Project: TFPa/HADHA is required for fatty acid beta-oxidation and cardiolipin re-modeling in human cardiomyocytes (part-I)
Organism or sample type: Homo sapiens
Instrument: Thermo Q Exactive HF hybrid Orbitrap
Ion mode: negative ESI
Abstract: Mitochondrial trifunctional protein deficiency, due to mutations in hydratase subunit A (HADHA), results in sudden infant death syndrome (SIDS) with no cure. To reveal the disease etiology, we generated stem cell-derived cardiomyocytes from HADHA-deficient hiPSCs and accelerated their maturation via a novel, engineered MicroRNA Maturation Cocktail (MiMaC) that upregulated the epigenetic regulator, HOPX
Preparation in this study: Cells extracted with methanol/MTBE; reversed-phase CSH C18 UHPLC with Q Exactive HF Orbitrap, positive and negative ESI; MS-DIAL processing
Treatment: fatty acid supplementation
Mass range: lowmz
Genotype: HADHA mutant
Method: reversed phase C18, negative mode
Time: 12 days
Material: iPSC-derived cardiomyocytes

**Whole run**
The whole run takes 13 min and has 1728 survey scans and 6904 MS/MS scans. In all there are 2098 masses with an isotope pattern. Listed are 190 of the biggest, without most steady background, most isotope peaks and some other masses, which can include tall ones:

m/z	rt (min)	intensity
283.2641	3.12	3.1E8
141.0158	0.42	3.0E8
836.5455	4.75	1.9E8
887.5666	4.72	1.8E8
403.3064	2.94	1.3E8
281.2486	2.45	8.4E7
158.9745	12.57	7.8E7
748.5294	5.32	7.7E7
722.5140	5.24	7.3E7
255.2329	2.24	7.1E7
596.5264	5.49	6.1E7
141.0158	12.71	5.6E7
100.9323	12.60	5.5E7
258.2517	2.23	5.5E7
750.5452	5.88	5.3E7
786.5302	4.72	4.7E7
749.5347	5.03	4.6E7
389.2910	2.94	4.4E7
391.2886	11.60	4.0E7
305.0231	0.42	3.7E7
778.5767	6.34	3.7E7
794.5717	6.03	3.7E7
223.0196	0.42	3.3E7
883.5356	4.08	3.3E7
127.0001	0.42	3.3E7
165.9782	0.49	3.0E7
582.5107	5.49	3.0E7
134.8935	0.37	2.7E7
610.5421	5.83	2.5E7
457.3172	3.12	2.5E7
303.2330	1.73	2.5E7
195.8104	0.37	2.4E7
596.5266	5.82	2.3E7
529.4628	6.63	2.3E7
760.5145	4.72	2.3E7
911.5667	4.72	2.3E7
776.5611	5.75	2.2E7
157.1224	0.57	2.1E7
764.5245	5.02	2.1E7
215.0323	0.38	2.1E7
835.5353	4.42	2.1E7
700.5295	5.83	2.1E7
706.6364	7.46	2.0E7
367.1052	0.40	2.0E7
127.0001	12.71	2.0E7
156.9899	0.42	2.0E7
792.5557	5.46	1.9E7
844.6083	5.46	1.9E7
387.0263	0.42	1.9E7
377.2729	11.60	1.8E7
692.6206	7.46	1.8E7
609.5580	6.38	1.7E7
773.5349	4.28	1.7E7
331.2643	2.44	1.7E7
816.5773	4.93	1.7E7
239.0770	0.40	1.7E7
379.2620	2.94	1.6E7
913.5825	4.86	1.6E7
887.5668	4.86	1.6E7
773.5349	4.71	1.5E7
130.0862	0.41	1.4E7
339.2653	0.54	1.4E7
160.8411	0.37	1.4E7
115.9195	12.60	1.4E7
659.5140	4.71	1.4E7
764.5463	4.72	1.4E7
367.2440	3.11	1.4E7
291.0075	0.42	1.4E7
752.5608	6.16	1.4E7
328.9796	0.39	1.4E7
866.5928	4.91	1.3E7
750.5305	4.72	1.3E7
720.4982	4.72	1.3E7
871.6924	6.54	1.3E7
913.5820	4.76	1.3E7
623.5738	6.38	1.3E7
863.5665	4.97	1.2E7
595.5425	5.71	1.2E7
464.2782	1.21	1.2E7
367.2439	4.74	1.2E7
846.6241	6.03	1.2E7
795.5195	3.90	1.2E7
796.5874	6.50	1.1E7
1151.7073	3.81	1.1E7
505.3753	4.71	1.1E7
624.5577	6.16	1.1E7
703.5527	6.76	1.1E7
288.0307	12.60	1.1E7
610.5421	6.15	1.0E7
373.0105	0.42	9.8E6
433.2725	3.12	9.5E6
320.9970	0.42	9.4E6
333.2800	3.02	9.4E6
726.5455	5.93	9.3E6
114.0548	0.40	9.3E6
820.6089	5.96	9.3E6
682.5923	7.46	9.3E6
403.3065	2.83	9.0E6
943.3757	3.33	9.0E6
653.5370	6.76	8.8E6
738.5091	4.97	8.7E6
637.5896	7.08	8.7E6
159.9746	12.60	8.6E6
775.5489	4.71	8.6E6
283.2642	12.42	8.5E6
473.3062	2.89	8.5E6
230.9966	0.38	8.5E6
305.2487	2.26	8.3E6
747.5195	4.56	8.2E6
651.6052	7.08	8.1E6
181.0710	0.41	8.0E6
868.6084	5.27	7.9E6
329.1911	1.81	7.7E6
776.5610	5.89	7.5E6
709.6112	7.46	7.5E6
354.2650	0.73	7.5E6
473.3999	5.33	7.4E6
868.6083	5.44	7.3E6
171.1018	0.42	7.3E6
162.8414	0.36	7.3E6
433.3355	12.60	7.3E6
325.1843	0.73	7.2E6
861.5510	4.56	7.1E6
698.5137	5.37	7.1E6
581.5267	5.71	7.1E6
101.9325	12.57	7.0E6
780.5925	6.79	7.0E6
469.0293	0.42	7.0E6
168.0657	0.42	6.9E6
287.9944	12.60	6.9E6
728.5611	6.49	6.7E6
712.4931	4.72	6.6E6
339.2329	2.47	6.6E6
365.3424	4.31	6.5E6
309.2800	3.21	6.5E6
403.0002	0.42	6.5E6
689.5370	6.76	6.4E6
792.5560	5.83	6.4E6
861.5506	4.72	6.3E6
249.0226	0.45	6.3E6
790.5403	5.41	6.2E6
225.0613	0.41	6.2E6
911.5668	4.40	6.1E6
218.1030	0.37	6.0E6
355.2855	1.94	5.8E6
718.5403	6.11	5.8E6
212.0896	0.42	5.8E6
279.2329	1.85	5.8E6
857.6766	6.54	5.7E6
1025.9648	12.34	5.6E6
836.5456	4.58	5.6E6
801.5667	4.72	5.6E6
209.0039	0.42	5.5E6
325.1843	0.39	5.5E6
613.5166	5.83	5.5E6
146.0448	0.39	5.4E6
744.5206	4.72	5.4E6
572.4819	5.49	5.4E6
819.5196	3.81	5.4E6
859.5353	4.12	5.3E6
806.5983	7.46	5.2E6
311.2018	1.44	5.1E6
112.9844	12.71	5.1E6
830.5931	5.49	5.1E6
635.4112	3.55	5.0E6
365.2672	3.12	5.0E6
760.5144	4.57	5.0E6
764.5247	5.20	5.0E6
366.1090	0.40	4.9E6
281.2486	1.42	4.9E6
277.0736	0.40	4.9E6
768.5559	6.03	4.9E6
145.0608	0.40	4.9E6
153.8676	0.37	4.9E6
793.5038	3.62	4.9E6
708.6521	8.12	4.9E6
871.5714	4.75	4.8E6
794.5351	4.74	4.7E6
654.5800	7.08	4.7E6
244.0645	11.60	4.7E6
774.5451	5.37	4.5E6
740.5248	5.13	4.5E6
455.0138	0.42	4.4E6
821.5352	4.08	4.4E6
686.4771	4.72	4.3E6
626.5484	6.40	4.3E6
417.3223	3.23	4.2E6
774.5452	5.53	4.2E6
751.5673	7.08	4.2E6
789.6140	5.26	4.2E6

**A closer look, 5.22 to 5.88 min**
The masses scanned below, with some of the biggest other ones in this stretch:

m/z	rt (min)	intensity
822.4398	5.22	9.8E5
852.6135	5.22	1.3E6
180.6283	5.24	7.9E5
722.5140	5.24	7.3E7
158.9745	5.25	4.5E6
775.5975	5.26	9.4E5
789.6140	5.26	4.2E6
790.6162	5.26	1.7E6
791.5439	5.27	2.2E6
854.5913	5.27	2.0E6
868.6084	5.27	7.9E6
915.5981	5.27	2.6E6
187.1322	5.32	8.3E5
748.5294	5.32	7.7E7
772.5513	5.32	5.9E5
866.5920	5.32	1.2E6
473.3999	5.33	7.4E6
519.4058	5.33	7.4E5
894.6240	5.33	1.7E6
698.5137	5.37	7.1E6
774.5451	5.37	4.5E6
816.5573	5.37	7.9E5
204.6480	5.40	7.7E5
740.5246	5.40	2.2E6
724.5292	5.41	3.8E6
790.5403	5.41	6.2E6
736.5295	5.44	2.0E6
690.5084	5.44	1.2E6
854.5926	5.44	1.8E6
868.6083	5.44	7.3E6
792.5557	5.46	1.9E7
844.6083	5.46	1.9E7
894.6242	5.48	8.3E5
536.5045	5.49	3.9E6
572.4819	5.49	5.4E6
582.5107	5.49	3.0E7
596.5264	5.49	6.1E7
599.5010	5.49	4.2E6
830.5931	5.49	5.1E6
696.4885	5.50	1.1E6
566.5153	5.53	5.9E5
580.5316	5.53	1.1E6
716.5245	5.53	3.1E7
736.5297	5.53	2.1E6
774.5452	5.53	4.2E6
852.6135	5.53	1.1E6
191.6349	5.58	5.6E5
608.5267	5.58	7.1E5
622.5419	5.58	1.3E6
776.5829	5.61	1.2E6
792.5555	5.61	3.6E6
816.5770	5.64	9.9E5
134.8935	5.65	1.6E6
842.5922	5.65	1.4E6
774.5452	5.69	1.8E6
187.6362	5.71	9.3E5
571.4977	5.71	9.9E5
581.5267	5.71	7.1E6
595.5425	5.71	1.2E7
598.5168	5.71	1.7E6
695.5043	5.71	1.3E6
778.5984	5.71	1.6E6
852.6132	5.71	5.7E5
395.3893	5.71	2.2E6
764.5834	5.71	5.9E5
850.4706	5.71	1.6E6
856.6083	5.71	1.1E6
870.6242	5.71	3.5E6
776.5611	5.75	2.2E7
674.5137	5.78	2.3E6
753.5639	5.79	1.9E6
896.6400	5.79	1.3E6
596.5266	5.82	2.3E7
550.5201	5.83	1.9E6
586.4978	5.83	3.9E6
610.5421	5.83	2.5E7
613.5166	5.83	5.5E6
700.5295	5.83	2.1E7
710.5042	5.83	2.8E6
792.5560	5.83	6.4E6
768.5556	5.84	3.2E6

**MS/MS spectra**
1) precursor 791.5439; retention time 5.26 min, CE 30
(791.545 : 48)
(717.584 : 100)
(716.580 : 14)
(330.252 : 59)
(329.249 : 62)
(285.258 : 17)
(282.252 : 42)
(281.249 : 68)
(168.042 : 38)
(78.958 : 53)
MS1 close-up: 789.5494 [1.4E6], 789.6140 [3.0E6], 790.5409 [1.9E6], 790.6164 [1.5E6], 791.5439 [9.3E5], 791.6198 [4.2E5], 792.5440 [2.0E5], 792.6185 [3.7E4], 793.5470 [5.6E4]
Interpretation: Tentative composition C42H80O11P-.

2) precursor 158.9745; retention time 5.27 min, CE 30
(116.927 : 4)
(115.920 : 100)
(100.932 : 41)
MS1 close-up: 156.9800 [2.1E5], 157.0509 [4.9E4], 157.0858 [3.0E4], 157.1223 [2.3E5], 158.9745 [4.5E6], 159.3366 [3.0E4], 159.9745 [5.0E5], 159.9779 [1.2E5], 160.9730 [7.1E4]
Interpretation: Likely inorganic or metal-containing ion.

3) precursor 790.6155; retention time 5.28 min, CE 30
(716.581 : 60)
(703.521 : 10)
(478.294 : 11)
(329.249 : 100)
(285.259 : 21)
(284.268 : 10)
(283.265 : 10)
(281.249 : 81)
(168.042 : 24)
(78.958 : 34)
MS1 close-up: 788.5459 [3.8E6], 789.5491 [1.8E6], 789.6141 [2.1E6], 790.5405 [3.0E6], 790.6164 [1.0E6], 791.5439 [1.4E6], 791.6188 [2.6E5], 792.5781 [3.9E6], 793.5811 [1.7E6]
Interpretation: Likely the lipid SM 36:1;O2 (C41H83N2O6P, [M+CH3COO]-). What was isolated is the M+1 isotope of that ion. The spectrum may be mixed.

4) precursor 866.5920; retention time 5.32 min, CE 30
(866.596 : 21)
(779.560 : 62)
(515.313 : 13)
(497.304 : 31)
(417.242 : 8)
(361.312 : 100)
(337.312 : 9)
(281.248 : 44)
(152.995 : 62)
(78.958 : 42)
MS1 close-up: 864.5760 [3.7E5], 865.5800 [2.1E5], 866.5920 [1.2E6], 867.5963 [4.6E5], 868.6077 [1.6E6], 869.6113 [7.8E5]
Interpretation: [M-H]- of PS 18:1_24:3, C48H86NO10P (rule-based lipid annotation). Double-bond positions are not determined.

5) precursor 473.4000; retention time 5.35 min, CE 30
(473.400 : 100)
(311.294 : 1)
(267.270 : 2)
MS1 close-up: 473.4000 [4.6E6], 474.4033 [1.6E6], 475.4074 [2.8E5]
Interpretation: C31H53O3-; most likely C31H54O3 as [M-H]-. No structure assigned.

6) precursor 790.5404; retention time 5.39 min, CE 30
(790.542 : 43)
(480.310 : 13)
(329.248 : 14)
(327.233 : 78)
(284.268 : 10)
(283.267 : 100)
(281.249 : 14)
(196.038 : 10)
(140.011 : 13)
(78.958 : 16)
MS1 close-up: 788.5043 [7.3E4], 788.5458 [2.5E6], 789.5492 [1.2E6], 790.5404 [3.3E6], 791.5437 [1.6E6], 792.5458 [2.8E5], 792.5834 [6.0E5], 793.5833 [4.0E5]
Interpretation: Ion formula C45H77NO8P-; adduct and structure open.

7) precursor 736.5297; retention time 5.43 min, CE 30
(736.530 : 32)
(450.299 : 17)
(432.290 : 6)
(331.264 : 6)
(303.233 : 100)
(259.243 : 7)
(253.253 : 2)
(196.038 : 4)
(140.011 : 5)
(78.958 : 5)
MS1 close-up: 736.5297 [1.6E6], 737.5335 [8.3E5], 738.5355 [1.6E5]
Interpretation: Tentative composition C42H75NO7P-.

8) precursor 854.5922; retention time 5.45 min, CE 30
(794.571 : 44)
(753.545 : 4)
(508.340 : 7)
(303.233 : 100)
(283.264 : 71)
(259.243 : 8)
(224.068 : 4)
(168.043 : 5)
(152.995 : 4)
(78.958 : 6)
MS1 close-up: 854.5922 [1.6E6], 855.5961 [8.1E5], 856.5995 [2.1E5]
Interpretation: The fragments point to phosphatidylcholine: PC 18:0_20:4, C46H84NO8P, [M+HCOO]-.

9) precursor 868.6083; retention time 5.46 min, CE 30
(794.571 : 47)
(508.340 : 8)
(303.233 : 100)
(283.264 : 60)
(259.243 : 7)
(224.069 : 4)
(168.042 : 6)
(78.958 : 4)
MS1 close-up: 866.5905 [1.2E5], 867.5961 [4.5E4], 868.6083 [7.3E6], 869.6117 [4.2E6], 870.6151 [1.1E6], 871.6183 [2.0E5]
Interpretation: Elutes with scan 8, and the two masses fit one molecule, C46H84NO8P, as [M+HCOO]- there and [M+CH3COO]- here. Level 3: PC 18:0_20:4 | C46H84NO8P | [M+CH3COO]-.

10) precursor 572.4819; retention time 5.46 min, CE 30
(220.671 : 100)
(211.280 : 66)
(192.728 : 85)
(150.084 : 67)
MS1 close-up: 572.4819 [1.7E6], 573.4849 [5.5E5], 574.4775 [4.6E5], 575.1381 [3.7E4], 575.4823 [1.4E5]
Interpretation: Ion formula C34H67ClNO3-; adduct and structure open. Another ion of the same compound would help confirm this. Much of the strong signal is not assigned to this ion.

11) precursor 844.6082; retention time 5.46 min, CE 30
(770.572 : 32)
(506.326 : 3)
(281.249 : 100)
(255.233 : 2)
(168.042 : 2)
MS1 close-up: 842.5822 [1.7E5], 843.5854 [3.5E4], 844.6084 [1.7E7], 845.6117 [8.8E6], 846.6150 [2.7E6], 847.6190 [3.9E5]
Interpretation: [M+CH3COO]- of PC 18:1_18:1, C44H84NO8P (rule-based lipid annotation).

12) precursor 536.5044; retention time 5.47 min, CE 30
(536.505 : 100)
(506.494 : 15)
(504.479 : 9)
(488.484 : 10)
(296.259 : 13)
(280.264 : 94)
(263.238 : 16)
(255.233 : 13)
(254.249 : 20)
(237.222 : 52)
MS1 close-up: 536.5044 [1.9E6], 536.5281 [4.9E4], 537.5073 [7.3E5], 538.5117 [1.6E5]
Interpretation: Elutes with scan 10, and together they fit one molecule, C34H67NO3, as [M+Cl]- there and [M-H]- here. Lipid Cer 34:1;O2 (C34H67NO3, [M-H]-), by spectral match.

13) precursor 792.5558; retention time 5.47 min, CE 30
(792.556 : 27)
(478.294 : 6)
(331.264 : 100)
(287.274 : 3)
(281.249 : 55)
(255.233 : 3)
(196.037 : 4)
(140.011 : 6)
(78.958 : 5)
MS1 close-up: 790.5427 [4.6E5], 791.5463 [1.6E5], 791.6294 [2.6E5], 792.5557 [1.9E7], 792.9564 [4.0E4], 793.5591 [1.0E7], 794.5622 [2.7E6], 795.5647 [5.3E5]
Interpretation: Lipid: PE 18:1_22:4 (C45H80NO8P, [M-H]-).

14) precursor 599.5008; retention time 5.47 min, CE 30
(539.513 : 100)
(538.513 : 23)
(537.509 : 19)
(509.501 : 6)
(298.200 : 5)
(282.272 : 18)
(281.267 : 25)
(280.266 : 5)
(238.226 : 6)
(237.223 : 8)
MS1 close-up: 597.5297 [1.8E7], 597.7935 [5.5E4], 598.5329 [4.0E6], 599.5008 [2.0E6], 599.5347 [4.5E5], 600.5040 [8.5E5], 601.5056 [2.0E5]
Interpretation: Elutes with scan 12, and together they fit one molecule, C34H67NO3, as [M-H]- there and [M+NO3]- here. Without that clue: Likely inorganic or metal-containing ion. A better scan would help confirm this.

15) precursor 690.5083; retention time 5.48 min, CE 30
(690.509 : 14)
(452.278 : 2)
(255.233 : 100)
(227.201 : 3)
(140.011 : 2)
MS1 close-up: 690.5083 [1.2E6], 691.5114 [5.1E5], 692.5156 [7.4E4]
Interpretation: Fragments are those of a phosphatidylethanolamine. Mass fits PE 16:0_16:0, C37H74NO8P, as [M-H]-.

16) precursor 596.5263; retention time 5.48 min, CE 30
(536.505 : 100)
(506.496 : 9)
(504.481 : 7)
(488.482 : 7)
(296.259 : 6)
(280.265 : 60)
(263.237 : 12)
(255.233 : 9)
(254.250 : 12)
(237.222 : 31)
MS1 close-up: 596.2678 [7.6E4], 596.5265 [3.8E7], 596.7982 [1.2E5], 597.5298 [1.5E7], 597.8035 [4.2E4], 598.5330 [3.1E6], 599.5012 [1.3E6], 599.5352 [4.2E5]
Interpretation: Elutes with scan 12, and the two masses fit one molecule, C34H67NO3, as [M-H]- there and [M+CH3COO]- here. That would make the ion C36H70NO5-.

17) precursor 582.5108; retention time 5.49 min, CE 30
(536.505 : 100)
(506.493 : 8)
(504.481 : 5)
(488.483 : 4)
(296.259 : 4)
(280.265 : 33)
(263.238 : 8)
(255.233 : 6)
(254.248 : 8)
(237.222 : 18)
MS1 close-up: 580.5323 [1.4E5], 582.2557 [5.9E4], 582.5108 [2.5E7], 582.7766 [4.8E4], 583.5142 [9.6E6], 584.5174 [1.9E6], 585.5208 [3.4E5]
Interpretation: Elutes with scan 12, and together they fit one molecule, C34H67NO3, as [M-H]- there and [M+HCOO]- here. That would make the ion C35H68NO5-.

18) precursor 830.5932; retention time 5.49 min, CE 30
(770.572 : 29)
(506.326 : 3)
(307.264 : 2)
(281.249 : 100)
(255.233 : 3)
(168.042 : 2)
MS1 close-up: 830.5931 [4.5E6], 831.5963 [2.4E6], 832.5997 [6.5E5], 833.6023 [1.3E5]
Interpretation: phosphatidylcholine; PC 18:1_18:1; C44H84NO8P; [M+HCOO]-.

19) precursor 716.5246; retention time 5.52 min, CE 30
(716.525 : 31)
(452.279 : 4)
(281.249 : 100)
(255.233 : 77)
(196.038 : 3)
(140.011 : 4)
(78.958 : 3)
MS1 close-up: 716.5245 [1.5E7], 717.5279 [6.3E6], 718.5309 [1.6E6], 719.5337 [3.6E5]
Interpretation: [M-H]- of PE 16:0_18:1, C39H76NO8P (rule-based lipid annotation).

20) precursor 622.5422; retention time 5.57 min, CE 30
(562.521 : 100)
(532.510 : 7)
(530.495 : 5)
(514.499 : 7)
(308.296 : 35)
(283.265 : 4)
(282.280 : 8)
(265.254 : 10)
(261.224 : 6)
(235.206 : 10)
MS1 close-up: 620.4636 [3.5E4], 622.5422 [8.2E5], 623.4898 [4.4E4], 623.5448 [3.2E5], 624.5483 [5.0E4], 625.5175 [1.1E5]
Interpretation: Tentatively the lipid Cer 36:2;O2 (C36H69NO3, [M+CH3COO]-).

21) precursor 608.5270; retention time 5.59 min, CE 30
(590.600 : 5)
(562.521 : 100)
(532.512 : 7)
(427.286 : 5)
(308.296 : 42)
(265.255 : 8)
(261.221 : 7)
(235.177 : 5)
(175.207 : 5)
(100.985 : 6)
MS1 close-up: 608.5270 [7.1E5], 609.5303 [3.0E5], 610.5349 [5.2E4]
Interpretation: Comes out with scan 20, and together they fit one molecule, C36H69NO3, as [M+CH3COO]- there and [M+HCOO]- here. The ion is then C37H70NO5-.

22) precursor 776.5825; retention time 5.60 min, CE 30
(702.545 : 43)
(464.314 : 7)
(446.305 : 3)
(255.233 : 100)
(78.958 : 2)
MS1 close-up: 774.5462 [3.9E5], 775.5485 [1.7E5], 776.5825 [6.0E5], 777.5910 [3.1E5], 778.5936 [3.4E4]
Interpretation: C42H83NO9P-; most likely C40H80NO7P as [M+CH3COO]-. No structure assigned. Likely class: Glycerophospholipids.

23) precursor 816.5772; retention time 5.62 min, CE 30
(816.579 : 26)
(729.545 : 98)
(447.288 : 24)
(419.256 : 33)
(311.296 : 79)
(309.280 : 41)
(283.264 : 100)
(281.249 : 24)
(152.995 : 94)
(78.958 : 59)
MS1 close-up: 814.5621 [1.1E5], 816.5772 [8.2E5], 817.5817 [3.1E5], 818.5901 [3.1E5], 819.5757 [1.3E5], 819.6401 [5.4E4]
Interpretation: phosphatidylserine; PS 38:1; C44H84NO10P; [M-H]-.

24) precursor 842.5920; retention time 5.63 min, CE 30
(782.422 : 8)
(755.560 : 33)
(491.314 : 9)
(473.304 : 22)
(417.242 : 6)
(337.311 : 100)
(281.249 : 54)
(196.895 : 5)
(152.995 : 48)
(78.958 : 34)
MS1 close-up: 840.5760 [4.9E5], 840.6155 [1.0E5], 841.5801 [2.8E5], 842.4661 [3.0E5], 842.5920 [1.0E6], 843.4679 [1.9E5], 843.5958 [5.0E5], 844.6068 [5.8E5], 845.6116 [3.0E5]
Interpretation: Fragments are those of a phosphatidylserine. Mass fits PS 18:1_22:1, C46H86NO10P, as [M-H]-.

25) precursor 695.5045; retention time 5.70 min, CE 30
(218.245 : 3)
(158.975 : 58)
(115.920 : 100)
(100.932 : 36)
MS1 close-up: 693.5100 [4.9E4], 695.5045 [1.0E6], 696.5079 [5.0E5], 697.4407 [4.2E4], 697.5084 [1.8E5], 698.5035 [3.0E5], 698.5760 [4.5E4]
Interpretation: Likely inorganic or metal-containing ion.

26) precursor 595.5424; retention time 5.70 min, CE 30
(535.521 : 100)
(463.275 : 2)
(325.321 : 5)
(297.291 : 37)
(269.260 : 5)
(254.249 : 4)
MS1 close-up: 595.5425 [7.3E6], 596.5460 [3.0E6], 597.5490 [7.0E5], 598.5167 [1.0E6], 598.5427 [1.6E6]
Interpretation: Ion formula C36H71N2O4-; adduct and structure open. Likely class: Fatty Acyls.

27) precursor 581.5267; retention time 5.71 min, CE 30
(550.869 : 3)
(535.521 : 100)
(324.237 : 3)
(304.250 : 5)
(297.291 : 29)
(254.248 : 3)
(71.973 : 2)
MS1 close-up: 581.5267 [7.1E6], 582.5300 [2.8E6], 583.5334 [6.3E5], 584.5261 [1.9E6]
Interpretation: Appears at about the same time as scan 26, and together they fit one molecule, C34H68N2O2, as [M+CH3COO]- there and [M+HCOO]- here. So this ion is probably C35H69N2O4-.

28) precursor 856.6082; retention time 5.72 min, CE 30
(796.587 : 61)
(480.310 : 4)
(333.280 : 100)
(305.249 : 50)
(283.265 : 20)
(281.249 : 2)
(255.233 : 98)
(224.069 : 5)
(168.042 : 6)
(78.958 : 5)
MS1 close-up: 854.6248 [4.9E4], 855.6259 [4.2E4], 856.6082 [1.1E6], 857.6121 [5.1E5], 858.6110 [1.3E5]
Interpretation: Lipid: PC 16:0_22:3 (C46H86NO8P, [M+HCOO]-).

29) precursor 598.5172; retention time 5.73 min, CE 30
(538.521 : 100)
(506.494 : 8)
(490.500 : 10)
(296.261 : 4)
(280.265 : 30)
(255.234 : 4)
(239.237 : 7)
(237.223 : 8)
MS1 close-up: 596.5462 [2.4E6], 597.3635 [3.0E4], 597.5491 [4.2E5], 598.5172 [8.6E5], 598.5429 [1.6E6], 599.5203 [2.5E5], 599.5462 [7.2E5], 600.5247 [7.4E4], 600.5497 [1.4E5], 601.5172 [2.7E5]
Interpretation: Elutes with scan 26, and the two masses fit one molecule, C34H68N2O2, as [M+CH3COO]- there and [M+NO3]- here. Without that clue: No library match. Tentative formulas, best first: C34H68N3O5-, score 0.32. The spectrum may be mixed.

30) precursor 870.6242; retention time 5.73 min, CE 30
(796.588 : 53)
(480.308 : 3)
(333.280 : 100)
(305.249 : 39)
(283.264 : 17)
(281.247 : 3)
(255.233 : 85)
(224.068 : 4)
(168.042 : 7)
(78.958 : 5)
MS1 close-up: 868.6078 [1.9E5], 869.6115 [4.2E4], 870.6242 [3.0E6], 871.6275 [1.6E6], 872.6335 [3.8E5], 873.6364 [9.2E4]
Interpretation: Elutes with scan 28, and together they fit one molecule, C46H86NO8P, as [M+HCOO]- there and [M+CH3COO]- here. phosphatidylcholine; PC 16:0_22:3; C46H86NO8P; [M+CH3COO]-.

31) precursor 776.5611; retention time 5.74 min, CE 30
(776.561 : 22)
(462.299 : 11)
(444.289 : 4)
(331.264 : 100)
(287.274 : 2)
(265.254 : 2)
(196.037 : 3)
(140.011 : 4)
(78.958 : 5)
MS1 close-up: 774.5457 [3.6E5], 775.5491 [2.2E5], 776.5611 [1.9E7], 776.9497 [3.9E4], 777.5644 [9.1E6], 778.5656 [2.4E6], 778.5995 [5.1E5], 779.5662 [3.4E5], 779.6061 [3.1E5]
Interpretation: C45H79NO7P-; most likely C45H80NO7P as [M-H]-. No structure assigned. Likely class: Glycerophospholipids.

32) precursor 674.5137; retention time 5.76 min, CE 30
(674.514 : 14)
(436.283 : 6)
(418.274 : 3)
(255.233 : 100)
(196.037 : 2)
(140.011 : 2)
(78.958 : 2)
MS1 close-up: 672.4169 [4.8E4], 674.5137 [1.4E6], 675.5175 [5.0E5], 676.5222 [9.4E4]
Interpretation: C37H73NO7P-; most likely C37H74NO7P as [M-H]-. No structure assigned. Likely class: Glycerophospholipids.

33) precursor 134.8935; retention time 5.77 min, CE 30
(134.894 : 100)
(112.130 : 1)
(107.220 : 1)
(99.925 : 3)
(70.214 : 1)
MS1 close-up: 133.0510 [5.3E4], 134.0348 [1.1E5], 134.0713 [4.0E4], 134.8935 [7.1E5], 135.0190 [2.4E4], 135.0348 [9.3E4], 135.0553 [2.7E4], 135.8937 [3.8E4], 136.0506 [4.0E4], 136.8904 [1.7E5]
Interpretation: Likely inorganic or metal-containing ion. A better scan would help confirm this.

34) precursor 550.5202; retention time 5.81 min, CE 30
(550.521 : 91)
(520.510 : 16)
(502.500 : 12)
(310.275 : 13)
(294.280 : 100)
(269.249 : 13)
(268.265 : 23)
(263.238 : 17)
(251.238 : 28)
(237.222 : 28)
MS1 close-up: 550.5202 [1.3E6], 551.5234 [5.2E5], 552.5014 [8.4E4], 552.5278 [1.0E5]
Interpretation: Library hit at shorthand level: Cer 35:1;O2 | C35H69NO3 | [M-H]-.

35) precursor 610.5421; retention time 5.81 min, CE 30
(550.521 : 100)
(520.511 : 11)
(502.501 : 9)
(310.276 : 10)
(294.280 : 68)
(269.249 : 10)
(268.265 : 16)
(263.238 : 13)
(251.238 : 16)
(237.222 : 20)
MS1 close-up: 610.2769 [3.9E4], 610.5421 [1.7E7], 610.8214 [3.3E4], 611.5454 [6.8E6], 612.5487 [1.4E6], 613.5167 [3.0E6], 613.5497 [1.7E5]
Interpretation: Comes out with scan 34, and together they fit one molecule, C35H69NO3, as [M-H]- there and [M+CH3COO]- here. [M+CH3COO]- of Cer 35:1;O2, C35H69NO3; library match, given at the level the spectrum supports. Compound class: ceramide.

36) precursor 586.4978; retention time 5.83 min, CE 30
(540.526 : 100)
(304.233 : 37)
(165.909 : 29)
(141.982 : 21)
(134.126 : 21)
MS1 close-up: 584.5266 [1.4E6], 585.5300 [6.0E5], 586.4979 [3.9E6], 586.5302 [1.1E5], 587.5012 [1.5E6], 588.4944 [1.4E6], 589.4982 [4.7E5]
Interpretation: Comes out with scan 34, and together they fit one molecule, C35H69NO3, as [M-H]- there and [M+Cl]- here. That would make the ion C35H69ClNO3-.

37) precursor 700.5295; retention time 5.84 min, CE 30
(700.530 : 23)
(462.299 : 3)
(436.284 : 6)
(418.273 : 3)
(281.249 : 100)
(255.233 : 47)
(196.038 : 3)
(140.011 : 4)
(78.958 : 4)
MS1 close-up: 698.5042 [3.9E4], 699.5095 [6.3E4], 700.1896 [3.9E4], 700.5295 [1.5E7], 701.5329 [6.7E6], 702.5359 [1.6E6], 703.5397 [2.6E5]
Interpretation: C39H75NO7P-; most likely C39H76NO7P as [M-H]-. No structure assigned. Likely class: Glycerophospholipids.

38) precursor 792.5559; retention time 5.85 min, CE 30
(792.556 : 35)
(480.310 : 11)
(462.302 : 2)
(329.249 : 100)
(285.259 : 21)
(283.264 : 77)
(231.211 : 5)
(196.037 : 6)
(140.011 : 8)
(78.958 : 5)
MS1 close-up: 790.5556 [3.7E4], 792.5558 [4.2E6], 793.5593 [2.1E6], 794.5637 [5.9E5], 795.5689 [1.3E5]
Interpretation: Fragments are those of a phosphatidylethanolamine. Mass fits PE 18:0_22:5, C45H80NO8P, as [M-H]-.

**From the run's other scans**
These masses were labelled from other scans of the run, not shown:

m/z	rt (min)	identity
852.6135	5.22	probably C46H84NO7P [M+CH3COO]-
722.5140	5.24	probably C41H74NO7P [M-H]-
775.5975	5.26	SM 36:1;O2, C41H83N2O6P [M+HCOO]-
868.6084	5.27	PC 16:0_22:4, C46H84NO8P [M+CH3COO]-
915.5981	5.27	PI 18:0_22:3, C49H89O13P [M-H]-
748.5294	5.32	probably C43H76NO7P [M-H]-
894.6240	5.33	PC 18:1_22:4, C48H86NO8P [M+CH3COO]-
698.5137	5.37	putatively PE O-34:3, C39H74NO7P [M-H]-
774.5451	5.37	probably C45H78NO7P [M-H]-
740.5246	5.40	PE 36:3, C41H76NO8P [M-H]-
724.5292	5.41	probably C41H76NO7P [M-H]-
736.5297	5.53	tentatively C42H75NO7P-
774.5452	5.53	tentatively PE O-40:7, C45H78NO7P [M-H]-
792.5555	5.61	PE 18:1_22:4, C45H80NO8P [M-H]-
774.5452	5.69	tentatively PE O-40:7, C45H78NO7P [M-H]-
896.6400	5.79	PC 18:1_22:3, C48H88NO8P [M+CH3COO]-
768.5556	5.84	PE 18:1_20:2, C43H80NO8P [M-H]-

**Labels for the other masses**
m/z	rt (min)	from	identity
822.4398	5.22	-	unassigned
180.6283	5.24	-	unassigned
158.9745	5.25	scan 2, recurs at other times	probably an inorganic or metal-containing ion (perhaps background, or a peak's tail)
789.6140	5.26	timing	probably [M+CH3COO]- of the molecule that gives 775.5975 (SM 36:1;O2)
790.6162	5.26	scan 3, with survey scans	probably an isotope peak of 789.6140
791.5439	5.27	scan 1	tentatively C42H80O11P-
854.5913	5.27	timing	probably [M+HCOO]- of the molecule that gives 868.6084 (PC 16:0_22:4)
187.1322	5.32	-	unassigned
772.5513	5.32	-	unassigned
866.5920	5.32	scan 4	PS 18:1_24:3, C48H86NO10P [M-H]-
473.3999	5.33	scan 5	probably C31H54O3 [M-H]-
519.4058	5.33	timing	probably [M+HCOO]- of the molecule that gives 473.3999 (C31H54O3)
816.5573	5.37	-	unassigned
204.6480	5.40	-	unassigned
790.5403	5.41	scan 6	C45H77NO8P-
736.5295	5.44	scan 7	tentatively C42H75NO7P-
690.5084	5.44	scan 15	PE 16:0_16:0, C37H74NO8P [M-H]-
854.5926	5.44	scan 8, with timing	probably [M+HCOO]- of the molecule that gives 868.6083 (PC 18:0_20:4)
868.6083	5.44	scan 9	PC 18:0_20:4, C46H84NO8P [M+CH3COO]-
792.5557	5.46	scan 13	PE 18:1_22:4, C45H80NO8P [M-H]-
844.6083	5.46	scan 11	PC 18:1_18:1, C44H84NO8P [M+CH3COO]-
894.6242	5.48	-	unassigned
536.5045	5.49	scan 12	putatively Cer 34:1;O2, C34H67NO3 [M-H]-
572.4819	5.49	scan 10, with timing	probably [M+Cl]- of the molecule that gives 536.5045 (putatively Cer 34:1;O2)
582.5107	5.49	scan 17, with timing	probably [M+HCOO]- of the molecule that gives 536.5045 (putatively Cer 34:1;O2)
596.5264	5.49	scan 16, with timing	probably [M+CH3COO]- of the molecule that gives 536.5045 (putatively Cer 34:1;O2)
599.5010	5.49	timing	probably [M+NO3]- of the molecule that gives 536.5045 (putatively Cer 34:1;O2)
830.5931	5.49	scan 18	PC 18:1_18:1, C44H84NO8P [M+HCOO]-
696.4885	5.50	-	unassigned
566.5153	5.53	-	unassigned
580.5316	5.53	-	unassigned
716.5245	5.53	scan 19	PE 16:0_18:1, C39H76NO8P [M-H]-
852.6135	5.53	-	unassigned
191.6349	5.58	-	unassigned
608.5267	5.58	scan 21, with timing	probably [M+HCOO]- of the molecule that gives 622.5419 (tentatively Cer 36:2;O2)
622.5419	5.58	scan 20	tentatively Cer 36:2;O2, C36H69NO3 [M+CH3COO]-
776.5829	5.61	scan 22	probably C40H80NO7P [M+CH3COO]-
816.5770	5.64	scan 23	PS 38:1, C44H84NO10P [M-H]-
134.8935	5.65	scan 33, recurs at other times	probably an inorganic or metal-containing ion (perhaps background, or a peak's tail)
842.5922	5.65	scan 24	PS 18:1_22:1, C46H86NO10P [M-H]-
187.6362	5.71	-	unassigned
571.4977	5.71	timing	probably [M+Cl]- of the molecule that gives 595.5425 (C34H68N2O2)
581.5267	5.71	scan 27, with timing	probably [M+HCOO]- of the molecule that gives 595.5425 (C34H68N2O2)
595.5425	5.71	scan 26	C36H71N2O4-, which with 581.5267, 571.4977 and 598.5168 fits [M+CH3COO]- of C34H68N2O2
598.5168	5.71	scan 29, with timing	probably [M+NO3]- of the molecule that gives 595.5425 (C34H68N2O2)
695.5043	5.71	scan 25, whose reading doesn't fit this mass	unassigned
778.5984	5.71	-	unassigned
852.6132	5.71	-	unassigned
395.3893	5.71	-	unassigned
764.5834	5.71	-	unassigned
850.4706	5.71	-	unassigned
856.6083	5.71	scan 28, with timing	probably [M+HCOO]- of the molecule that gives 870.6242 (PC 16:0_22:3)
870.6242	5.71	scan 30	PC 16:0_22:3, C46H86NO8P [M+CH3COO]-
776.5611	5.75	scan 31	probably C45H80NO7P [M-H]-
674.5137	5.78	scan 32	probably C37H74NO7P [M-H]-
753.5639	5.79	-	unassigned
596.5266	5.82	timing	probably [M+HCOO]- of the molecule that gives 610.5421 (putatively Cer 35:1;O2)
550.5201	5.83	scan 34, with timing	probably [M-H]- of the molecule that gives 610.5421 (putatively Cer 35:1;O2)
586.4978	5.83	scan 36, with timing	probably [M+Cl]- of the molecule that gives 610.5421 (putatively Cer 35:1;O2)
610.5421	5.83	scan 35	putatively Cer 35:1;O2, C35H69NO3 [M+CH3COO]-
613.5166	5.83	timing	probably [M+NO3]- of the molecule that gives 610.5421 (putatively Cer 35:1;O2)
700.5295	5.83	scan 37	probably C39H76NO7P [M-H]-
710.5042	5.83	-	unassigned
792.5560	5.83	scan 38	PE 18:0_22:5, C45H80NO8P [M-H]-

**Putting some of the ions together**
- At 5.26 min, 2 masses probably come from one molecule, SM 36:1;O2 (C41H83N2O6P): 775.5975 [M+HCOO]- and 789.6140 [M+CH3COO]-.
- At 5.27 min, 2 masses probably come from one molecule, PC 16:0_22:4 (C46H84NO8P): 868.6084 [M+CH3COO]- and 854.5913 [M+HCOO]-.
- At 5.33 min, 2 masses probably come from one molecule, C31H54O3: 473.3999 [M-H]- and 519.4058 [M+HCOO]-.
- At 5.44 min, 2 masses probably come from one molecule, PC 18:0_20:4 (C46H84NO8P): 868.6083 [M+CH3COO]- and 854.5926 [M+HCOO]-.
- At 5.49 min, 5 masses probably come from one molecule, putatively Cer 34:1;O2 (C34H67NO3): 536.5045 [M-H]-, 582.5107 [M+HCOO]-, 596.5264 [M+CH3COO]-, 572.4819 [M+Cl]- and 599.5010 [M+NO3]-.
- At 5.58 min, 2 masses probably come from one molecule, tentatively Cer 36:2;O2 (C36H69NO3): 622.5419 [M+CH3COO]- and 608.5267 [M+HCOO]-.
- At 5.71 min, 4 masses probably come from one molecule, C34H68N2O2: 595.5425 [M+CH3COO]-, 581.5267 [M+HCOO]-, 571.4977 [M+Cl]- and 598.5168 [M+NO3]-.
- At 5.71 min, 2 masses probably come from one molecule, PC 16:0_22:3 (C46H86NO8P): 870.6242 [M+CH3COO]- and 856.6083 [M+HCOO]-.
- At 5.83 min, 5 masses probably come from one molecule, putatively Cer 35:1;O2 (C35H69NO3): 610.5421 [M+CH3COO]-, 550.5201 [M-H]-, 596.5266 [M+HCOO]-, 586.4978 [M+Cl]- and 613.5166 [M+NO3]-.